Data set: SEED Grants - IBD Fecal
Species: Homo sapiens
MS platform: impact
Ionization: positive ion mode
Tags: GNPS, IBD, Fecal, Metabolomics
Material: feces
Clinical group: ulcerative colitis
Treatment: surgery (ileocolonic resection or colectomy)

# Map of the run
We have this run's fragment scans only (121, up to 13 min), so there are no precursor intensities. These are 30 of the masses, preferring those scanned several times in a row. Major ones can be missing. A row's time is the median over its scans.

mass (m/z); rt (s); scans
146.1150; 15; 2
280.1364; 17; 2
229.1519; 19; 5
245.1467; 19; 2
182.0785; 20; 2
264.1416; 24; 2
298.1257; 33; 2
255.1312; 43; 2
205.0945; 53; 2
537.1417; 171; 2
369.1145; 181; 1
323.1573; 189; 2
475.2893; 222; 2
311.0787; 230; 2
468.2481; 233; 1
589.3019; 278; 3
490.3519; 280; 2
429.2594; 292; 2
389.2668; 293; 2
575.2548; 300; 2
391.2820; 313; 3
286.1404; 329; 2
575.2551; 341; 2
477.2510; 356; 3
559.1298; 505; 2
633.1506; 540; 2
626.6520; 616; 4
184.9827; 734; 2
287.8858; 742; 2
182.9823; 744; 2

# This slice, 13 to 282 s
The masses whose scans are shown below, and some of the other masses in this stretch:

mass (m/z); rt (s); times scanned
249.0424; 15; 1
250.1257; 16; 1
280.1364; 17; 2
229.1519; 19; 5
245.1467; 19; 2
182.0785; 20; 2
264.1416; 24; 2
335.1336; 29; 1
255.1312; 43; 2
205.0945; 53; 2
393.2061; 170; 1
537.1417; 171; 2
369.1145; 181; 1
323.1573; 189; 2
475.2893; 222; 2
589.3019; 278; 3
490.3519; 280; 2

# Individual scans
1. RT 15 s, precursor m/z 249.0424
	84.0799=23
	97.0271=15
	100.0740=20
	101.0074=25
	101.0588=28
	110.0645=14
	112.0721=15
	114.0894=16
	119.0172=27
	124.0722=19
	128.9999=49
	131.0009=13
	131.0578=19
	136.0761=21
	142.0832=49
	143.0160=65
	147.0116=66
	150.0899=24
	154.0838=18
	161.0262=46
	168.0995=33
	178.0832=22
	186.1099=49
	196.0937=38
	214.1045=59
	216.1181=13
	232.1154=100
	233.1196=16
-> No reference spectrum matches. Formula: undetermined.

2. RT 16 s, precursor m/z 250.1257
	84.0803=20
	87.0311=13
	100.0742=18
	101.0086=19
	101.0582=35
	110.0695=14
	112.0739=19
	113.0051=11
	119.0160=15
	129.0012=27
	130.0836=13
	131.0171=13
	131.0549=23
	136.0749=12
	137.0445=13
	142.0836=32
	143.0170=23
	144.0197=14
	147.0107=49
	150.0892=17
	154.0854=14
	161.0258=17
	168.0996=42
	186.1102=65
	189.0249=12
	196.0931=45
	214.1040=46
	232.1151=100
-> Tentative composition C10H20NO6+.
Peak assignments: 84.0803 = C5H10N+ (C5H10O6 lost) | 100.0742 = C5H10NO+ (C5H10O5 lost) | 101.0582 = C5H9O2+ (C5H11NO4 lost) | 112.0739 = C6H10NO+ (C4H10O5 lost) | 130.0836 = C6H12NO2+ (C4H8O4 lost) | 136.0749 = C8H10NO+ | 142.0836 = C7H12NO2+ (C3H8O4 lost) | 150.0892 = C9H12NO+ | 154.0854 = C8H12NO2+ | 168.0996 = C9H14NO2+ | 186.1102 = C9H16NO3+ (CH2O2 + H2O lost) | 196.0931 = C10H14NO3+ (3 H2O lost) | 214.1040 = C10H16NO4+ (2 H2O lost) | 232.1151 = C10H18NO5+ (H2O lost)

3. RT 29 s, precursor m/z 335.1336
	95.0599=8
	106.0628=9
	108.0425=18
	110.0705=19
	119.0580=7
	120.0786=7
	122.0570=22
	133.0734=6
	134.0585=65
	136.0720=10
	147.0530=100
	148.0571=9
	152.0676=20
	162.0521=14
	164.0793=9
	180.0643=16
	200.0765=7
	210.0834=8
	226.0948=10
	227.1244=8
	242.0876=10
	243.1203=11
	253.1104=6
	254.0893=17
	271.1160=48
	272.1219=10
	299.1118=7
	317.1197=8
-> Ion C15H19N4O5+, likely [M+H]+ of C15H18N4O5; structure open. Likely class: Carboxylic acids and derivatives.
Peak assignments: 95.0599 = C5H7N2+ | 106.0628 = C7H8N+ | 108.0425 = C6H6NO+ | 110.0705 = C5H8N3+ | 119.0580 = C7H7N2+ | 120.0786 = C8H10N+ | 133.0734 = C8H9N2+ | 134.0585 = C8H8NO+ | 147.0530 = C8H7N2O+ (C7H12N2O4 lost) | 162.0521 = C9H8NO2+ (C6H11N3O3 lost) | 164.0793 = C8H10N3O+ (C7H9NO4 lost) | 180.0643 = C9H10NO3+ (C6H9N3O2 lost) | 210.0834 = C9H12N3O3+ (C6H7NO2 lost) | 226.0948 = C13H12N3O+ (C2H7NO4 lost) | 242.0876 = C13H12N3O2+ (C2H7NO3 lost) | 254.0893 = C14H12N3O2+ | 271.1160 = C14H15N4O2+ (CH2O2 + H2O lost) | 299.1118 = C15H15N4O3+ (2 H2O lost) | 317.1197 = C15H17N4O4+ (H2O lost)

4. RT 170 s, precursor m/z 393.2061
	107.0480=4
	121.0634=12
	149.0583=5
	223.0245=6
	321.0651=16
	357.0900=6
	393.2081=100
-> Ion formula C16H34NaO9+; adduct and structure open. Another ion of the same compound would help confirm this.

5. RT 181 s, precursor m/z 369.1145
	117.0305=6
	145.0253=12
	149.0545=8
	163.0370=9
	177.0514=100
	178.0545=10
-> [M+H]+ of C17H20O9; best candidate, uncertain: 3-O-Feruloylquinic acid, COc1cc(C=CC(=O)OC2CC(O)(C(=O)O)CC(O)C2O)ccc1O. Likely class: Organooxygen compounds.
Chance of each structure for C17H20O9 [M+H]+: 68% 3-O-Feruloylquinic acid, COc1cc(C=CC(=O)OC2CC(O)(C(=O)O)CC(O)C2O)ccc1O | 8% COc1ccc(C=CC(=O)OC2CC(O)(C(=O)O)CC(O)C2O)cc1O | 4% 4-Feruloylquinic acid, COc1cc(C=CC(=O)OC2C(O)CC(O)(C(=O)O)CC2O)ccc1O | 20% other
Peak assignments: 145.0253 = C9H5O2+ | 163.0370 = C9H7O3+ | 177.0514 = C10H9O3+ (C7H12O6 lost)

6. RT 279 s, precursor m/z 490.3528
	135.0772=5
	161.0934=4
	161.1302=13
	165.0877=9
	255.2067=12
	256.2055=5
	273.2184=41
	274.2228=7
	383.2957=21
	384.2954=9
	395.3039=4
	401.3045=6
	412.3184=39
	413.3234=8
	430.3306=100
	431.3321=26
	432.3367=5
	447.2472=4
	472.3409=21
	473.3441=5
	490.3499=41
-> Ion formula C29H48NO5+; adduct and structure open. A better scan would help confirm this.

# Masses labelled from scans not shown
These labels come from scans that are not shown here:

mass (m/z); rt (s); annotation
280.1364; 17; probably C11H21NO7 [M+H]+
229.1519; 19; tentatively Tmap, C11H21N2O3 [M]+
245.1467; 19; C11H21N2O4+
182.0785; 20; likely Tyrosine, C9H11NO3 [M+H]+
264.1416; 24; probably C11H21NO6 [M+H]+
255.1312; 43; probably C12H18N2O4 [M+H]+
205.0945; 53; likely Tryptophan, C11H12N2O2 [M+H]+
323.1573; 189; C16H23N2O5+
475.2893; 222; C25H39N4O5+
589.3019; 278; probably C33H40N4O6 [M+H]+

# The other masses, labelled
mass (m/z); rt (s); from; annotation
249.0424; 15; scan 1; not assigned
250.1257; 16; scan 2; tentatively C10H20NO6+
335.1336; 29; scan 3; probably C15H18N4O5 [M+H]+
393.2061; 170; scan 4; probably C16H34NaO9+
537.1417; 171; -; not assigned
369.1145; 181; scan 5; tentatively 3-O-Feruloylquinic acid, C17H20O9 [M+H]+
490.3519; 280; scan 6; probably C29H48NO5+